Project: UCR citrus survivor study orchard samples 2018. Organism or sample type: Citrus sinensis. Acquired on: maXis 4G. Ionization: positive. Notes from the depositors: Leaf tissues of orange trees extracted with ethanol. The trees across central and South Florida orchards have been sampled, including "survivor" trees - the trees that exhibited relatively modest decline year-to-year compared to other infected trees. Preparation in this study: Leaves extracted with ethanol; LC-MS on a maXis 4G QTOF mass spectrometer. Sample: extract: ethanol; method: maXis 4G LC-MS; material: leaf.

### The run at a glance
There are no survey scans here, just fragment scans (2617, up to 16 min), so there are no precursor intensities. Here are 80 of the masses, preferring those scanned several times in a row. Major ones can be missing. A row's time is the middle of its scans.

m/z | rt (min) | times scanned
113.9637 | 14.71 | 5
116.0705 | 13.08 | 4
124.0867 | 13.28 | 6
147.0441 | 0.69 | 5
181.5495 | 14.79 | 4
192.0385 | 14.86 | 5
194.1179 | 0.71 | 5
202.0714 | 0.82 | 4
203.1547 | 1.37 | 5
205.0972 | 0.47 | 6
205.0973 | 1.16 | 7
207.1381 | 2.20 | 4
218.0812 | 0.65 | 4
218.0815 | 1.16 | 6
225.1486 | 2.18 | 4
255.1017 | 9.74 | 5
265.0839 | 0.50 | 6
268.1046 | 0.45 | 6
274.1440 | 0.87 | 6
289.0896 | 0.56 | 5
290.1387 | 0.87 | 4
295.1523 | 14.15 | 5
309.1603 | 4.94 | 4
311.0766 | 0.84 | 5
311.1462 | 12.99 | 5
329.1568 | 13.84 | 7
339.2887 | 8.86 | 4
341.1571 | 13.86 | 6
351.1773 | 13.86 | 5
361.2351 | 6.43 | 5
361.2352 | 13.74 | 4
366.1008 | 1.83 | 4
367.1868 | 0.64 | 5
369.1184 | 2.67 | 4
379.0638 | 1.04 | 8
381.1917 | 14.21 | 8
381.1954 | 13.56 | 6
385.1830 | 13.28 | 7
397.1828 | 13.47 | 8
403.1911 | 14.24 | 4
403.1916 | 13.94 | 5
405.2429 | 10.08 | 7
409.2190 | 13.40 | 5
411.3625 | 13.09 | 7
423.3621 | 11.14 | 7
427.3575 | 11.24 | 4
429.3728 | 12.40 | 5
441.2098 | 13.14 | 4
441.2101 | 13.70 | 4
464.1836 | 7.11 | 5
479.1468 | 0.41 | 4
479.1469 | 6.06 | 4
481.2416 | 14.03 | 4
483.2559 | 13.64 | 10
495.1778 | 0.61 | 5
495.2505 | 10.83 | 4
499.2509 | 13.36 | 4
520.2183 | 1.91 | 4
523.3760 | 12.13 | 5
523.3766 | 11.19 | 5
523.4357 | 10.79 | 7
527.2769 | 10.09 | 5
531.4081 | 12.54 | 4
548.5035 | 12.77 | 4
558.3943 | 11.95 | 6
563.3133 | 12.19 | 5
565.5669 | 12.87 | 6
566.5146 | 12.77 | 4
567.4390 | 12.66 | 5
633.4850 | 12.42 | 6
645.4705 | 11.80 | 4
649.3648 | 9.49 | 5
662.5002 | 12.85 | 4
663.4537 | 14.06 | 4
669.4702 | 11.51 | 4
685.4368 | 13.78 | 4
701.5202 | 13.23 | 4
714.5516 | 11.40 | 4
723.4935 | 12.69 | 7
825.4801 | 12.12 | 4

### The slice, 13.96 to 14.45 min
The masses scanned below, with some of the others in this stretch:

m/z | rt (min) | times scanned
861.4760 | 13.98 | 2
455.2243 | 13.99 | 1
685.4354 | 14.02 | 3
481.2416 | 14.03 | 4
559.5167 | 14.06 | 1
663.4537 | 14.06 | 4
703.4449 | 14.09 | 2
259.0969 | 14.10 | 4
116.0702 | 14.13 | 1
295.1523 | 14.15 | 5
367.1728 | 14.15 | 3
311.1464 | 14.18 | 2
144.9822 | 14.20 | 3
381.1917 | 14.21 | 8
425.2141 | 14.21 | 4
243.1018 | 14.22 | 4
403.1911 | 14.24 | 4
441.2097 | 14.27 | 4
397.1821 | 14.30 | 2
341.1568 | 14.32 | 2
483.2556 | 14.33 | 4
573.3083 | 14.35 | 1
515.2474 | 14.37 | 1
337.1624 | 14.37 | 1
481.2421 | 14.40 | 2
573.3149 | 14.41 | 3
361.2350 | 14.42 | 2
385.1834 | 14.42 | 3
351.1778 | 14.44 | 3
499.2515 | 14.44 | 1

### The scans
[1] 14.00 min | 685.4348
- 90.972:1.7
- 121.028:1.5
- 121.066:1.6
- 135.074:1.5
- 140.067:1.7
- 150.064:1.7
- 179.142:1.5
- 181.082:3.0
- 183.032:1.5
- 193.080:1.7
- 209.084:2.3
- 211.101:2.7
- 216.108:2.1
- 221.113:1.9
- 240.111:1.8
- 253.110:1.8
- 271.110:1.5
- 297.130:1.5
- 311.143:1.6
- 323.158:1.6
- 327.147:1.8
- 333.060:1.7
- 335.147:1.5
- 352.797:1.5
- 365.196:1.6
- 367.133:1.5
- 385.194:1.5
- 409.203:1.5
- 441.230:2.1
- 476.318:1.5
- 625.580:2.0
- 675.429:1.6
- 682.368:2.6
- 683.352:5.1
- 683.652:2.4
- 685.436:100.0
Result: Best ion formula, uncertain: C42H63NaO4P+. This ion alone may not settle the call.

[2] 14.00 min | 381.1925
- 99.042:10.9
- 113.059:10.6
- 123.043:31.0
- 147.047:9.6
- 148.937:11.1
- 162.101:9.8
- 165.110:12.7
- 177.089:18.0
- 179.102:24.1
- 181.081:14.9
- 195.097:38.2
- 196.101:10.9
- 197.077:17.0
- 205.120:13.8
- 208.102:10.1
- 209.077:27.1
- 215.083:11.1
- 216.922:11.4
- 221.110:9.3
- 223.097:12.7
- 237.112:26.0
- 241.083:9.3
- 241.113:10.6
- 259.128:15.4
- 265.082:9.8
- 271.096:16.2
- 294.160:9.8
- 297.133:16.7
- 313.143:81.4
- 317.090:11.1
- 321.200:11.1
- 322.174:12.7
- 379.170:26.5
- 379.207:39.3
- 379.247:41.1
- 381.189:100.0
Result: Best ion formula, uncertain: C20H29O7+. A better scan would help confirm this. Some main peaks are unassigned, so the spectrum may be mixed.

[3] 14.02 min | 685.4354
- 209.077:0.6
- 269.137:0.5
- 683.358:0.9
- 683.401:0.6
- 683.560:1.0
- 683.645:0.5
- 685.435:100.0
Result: Ion formula C42H63NaO4P+; adduct and structure open. This ion alone may not settle the call.

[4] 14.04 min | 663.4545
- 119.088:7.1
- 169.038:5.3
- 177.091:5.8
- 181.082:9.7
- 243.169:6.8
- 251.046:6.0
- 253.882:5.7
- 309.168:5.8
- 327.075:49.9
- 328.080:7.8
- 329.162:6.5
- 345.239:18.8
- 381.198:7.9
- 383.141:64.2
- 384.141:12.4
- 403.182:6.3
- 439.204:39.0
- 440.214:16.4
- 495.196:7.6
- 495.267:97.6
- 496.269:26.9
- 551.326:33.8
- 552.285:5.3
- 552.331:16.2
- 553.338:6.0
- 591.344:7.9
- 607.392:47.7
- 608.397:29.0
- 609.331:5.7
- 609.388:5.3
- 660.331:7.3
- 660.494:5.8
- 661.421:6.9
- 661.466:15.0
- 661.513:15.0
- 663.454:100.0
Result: [M+H]+ of C42H63O4P, probably Tris(2,4-di-tert-butylphenyl)phosphate, CC(C)(C)c1ccc(OP(=O)(Oc2ccc(C(C)(C)C)cc2C(C)(C)C)Oc2ccc(C(C)(C)C)cc2C(C)(C)C)c(C(C)(C)C)c1. Likely class: Organic phosphoric acids and derivatives.
Chance of each structure for C42H63O4P [M+H]+:
- Tris(2,4-di-tert-butylphenyl)phosphate, CC(C)(C)c1ccc(OP(=O)(Oc2ccc(C(C)(C)C)cc2C(C)(C)C)Oc2ccc(C(C)(C)C)cc2C(C)(C)C)c(C(C)(C)C)c1, p=0.79
- not listed, p=0.21
Fragment ions:
- 663.454 C42H64O4P+ (precursor)
- 608.397 C38H57O4P+•
- 607.392 C38H56O4P+ (C4H8 lost)
- 551.326 C34H48O4P+ (C8H16 lost)
- 495.267 C30H40O4P+ (C12H24 lost)
- 439.204 C26H32O4P+
- 383.141 C22H24O4P+
- 251.046 C12H12O4P+

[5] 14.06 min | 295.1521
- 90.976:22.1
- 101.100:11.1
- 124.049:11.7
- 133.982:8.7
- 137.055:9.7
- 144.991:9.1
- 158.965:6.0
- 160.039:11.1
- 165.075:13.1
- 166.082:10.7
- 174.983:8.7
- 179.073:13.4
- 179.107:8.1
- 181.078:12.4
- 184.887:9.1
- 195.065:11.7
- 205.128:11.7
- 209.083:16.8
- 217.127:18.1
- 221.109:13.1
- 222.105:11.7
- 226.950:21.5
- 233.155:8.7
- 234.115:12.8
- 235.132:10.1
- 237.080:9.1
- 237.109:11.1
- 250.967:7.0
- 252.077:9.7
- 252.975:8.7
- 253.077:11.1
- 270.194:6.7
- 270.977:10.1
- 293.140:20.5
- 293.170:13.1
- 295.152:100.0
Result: Best ion formula, uncertain: C16H23O5+. This spectrum alone may not be enough to confirm it.

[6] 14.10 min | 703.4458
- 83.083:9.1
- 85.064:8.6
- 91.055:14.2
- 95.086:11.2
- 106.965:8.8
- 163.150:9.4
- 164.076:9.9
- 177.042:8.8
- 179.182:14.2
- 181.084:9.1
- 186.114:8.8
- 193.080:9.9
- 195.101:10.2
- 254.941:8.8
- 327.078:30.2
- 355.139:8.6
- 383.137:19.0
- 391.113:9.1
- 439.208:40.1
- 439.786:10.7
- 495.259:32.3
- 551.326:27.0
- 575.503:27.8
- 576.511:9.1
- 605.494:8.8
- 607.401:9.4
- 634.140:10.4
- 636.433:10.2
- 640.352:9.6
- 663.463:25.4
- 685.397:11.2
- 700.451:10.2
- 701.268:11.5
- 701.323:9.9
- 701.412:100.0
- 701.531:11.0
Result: Fragments with one fitting formula: 95.086 C7H11+, 91.055 C7H7+.

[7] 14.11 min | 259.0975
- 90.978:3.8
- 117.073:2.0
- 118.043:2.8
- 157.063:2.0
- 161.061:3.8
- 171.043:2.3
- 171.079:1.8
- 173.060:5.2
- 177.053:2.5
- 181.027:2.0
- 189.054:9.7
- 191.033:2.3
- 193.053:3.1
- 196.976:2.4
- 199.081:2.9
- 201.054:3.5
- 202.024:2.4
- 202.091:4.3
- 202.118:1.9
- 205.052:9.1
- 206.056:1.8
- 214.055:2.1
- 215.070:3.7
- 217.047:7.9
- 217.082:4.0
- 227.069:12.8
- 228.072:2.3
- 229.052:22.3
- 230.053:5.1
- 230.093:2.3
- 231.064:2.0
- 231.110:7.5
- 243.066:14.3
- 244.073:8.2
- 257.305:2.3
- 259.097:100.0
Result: Ion formula C15H15O4+; adduct and structure open. A better scan would help confirm this.

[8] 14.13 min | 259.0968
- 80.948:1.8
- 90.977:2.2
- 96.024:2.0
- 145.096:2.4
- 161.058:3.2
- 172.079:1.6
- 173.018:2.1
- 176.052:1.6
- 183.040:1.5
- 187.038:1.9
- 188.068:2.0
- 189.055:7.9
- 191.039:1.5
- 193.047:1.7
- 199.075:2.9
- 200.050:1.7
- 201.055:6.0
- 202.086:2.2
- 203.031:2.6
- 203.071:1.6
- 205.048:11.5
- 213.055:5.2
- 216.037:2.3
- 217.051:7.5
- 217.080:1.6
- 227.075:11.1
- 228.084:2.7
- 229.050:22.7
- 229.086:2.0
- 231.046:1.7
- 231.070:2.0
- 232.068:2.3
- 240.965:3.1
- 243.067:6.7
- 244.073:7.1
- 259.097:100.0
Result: Ion formula C15H15O4+; adduct and structure open. A better scan would help confirm this.
Chance of each structure for C15H14O4 [M+H]+:
- Alloxanthoxyletin, COc1cc2oc(=O)ccc2c2c1C=CC(C)(C)O2, p=0.04
- 6-methoxy-8,8-dimethyl-2H,8H-pyrano[3,2-g]chromen-2-one, COC1=CC(C)(C)Oc2cc3oc(=O)ccc3cc21, p=0.04
- Xanthoxyletin, COc1c2c(cc3oc(=O)ccc13)OC(C)(C)C=C2, p=0.03
- not listed, p=0.89
Fragment ions:
- 259.097 C15H15O4+ (precursor)
- 244.073 C14H12O4+•
- 229.086 C14H13O3+ (CH2O lost)
- 229.050 C13H9O4+ (C2H6 lost)
- 217.051 C12H9O4+ (C3H6 lost)
- 213.055 C13H9O3+ (C2H6O lost)
- 203.071 C12H11O3+ (C3H4O lost)
- 201.055 C12H9O3+ (C3H6O lost)
- 199.075 C13H11O2+ (C2H4O2 lost)
- 189.055 C11H9O3+ (C4H6O lost)
- 187.038 C11H7O3+ (C4H8O lost)

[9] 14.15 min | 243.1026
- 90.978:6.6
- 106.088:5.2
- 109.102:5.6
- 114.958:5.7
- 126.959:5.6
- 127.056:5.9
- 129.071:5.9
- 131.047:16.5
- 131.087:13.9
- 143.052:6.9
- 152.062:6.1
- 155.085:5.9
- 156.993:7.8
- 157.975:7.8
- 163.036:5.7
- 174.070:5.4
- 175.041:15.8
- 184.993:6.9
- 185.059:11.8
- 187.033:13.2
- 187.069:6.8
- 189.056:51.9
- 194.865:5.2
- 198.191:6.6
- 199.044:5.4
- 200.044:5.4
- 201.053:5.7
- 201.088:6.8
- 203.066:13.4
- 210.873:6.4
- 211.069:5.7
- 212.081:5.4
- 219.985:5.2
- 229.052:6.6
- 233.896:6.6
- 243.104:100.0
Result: Fragments with one fitting formula: 155.085 C12H11+, 129.071 C10H9+.

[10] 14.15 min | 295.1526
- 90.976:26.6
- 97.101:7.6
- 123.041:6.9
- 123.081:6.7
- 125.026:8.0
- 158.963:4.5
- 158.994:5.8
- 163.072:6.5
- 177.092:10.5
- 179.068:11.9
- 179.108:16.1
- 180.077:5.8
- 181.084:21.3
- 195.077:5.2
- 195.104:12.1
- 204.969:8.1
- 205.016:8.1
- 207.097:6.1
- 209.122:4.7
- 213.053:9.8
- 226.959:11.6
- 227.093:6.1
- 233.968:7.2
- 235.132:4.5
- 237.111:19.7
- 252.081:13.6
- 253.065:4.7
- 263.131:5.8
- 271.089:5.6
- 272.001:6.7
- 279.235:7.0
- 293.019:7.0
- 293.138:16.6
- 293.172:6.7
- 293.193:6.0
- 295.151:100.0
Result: Losses from the precursor: C2H4O2 to 235.132. Fragments with one fitting formula: 123.081 C8H11O+, 97.101 C7H13+.

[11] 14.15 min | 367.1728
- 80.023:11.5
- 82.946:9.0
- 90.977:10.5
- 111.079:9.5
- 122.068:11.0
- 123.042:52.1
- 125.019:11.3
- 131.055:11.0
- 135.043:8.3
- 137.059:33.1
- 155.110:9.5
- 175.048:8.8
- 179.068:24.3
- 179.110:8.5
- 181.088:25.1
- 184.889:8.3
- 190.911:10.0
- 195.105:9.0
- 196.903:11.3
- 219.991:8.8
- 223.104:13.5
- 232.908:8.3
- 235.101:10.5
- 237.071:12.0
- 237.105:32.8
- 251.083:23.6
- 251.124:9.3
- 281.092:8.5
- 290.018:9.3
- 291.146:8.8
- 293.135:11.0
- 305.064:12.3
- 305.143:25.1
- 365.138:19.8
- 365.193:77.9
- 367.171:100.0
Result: Best ion formula, uncertain: C17H28NaO7+. This spectrum alone may not be enough to confirm it.

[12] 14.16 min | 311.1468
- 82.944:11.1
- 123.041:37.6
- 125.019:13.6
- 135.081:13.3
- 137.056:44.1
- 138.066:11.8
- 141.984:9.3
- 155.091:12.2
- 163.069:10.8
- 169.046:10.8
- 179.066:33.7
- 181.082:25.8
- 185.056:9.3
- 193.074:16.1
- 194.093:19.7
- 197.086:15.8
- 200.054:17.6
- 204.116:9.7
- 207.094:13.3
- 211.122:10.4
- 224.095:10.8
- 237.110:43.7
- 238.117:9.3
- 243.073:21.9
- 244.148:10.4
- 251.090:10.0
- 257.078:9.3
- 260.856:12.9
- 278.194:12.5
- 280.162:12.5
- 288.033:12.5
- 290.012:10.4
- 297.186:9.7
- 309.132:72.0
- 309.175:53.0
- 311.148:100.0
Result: Best ion formula, uncertain: C14H24NaO6+. A better scan would help confirm this.

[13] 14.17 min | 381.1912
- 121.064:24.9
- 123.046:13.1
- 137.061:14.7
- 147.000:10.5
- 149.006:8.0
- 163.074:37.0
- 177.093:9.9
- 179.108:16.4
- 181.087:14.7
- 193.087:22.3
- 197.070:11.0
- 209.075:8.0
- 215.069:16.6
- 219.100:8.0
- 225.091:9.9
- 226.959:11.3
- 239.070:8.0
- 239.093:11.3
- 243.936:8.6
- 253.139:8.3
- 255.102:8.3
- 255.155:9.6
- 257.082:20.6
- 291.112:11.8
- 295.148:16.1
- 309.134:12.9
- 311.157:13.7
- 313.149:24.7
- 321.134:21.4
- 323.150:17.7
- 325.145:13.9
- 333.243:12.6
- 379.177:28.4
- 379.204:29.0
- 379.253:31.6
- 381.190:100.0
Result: Best ion formula, uncertain: C20H29O7+.

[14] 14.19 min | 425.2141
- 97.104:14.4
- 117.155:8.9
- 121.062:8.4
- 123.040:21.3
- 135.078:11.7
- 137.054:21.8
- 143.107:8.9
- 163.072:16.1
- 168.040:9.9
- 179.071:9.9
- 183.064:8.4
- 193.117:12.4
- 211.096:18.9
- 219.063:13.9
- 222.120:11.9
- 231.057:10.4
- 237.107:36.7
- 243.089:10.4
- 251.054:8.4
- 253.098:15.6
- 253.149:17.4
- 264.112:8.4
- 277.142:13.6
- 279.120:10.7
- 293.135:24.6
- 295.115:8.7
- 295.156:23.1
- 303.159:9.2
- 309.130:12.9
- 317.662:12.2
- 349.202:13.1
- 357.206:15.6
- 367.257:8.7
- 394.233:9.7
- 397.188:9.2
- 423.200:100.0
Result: Best ion formula, uncertain: C20H34NaO8+. This spectrum alone may not be enough to confirm it.

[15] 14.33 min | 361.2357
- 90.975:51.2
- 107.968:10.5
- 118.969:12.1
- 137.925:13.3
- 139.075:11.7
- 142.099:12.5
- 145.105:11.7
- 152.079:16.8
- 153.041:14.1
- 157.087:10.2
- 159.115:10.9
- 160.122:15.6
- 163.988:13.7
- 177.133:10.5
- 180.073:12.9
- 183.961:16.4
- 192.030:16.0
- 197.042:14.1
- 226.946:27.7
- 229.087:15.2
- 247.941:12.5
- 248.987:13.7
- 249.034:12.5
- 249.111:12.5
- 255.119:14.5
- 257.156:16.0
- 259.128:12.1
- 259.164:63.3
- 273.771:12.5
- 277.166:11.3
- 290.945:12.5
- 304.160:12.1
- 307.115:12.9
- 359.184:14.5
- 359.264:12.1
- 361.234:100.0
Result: Best ion formula, uncertain: C20H34NaO4+. Some main peaks are unassigned, so the spectrum may be mixed.

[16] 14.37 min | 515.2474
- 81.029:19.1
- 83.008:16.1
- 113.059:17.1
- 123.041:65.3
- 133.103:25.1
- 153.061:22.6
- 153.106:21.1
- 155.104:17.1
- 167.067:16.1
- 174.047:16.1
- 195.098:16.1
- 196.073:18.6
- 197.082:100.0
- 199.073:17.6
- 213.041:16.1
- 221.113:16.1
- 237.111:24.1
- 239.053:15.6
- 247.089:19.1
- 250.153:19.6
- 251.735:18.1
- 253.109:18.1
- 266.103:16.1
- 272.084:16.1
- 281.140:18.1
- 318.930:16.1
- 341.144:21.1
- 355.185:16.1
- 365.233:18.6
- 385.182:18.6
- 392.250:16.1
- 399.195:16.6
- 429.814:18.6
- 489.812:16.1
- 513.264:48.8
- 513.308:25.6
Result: Tentatively Lurasidone, O=C1C2C3CCC(C3)C2C(=O)N1CC1CCCCC1CN1CCN(c2nsc3ccccc23)CC1 or a related isomer (C28H36N4O2S, [M+Na]+). A better scan would help confirm this.
Chance of each structure for C28H36N4O2S [M+Na]+:
- Lurasidone, O=C1C2C3CCC(C3)C2C(=O)N1CC1CCCCC1CN1CCN(c2nsc3ccccc23)CC1, p=0.36
- not listed, p=0.64
Fragment ions:
- 355.185 C21H27N2OS+ (C7H9N2NaO lost)
- 341.144 C18H21N4OS+ (C10H15NaO lost)
- 266.103 C14H15N2NaO2+•
- 250.153 C11H21N3NaO2+
- 247.089 C13H15N2OS+
- 237.111 C12H14N4Na+
- 199.073 C11H12NaO2+
- 196.073 C11H11NNaO+
- 155.104 C7H16NaO2+
- 153.061 C8H11NS+•
- 123.041 C5H8NaO2+
- 113.059 C6H9O2+

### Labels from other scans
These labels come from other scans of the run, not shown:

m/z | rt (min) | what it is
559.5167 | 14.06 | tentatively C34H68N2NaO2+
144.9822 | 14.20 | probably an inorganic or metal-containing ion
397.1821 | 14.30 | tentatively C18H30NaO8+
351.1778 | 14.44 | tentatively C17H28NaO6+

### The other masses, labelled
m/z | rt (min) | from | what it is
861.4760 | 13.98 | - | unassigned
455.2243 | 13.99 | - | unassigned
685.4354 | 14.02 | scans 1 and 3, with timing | probably [M+Na]+ of the molecule that gives 663.4537 (likely Tris(2,4-di-tert-butylphenyl)phosphate), usually a lab contaminant
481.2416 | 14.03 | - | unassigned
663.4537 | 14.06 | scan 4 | likely Tris(2,4-di-tert-butylphenyl)phosphate, C42H63O4P [M+H]+, usually a lab contaminant
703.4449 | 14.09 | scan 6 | unassigned
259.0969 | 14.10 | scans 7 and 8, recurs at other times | probably C15H15O4+ (perhaps background, or a peak's tail)
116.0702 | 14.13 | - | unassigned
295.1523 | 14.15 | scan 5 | tentatively C16H23O5+
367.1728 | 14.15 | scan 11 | tentatively C17H28NaO7+
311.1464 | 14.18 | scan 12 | tentatively C14H24NaO6+
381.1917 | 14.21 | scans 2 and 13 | tentatively C20H29O7+ (the spectrum may be mixed)
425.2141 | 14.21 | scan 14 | tentatively C20H34NaO8+
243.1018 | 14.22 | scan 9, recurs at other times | unassigned (perhaps background, or a peak's tail)
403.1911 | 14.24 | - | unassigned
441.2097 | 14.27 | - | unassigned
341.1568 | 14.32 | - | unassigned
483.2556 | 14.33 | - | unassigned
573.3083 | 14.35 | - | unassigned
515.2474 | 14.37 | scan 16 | tentatively Lurasidone or an isomer, C28H36N4O2S [M+Na]+
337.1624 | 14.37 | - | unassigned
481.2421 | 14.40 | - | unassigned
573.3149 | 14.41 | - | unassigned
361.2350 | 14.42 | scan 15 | tentatively C20H34NaO4+ (the spectrum may be mixed)
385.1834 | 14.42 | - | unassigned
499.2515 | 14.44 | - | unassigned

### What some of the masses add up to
- At 14.06 min, 2 masses probably come from one molecule, likely Tris(2,4-di-tert-butylphenyl)phosphate (C42H63O4P), usually a lab contaminant: 663.4537 [M+H]+ and 685.4354 [M+Na]+.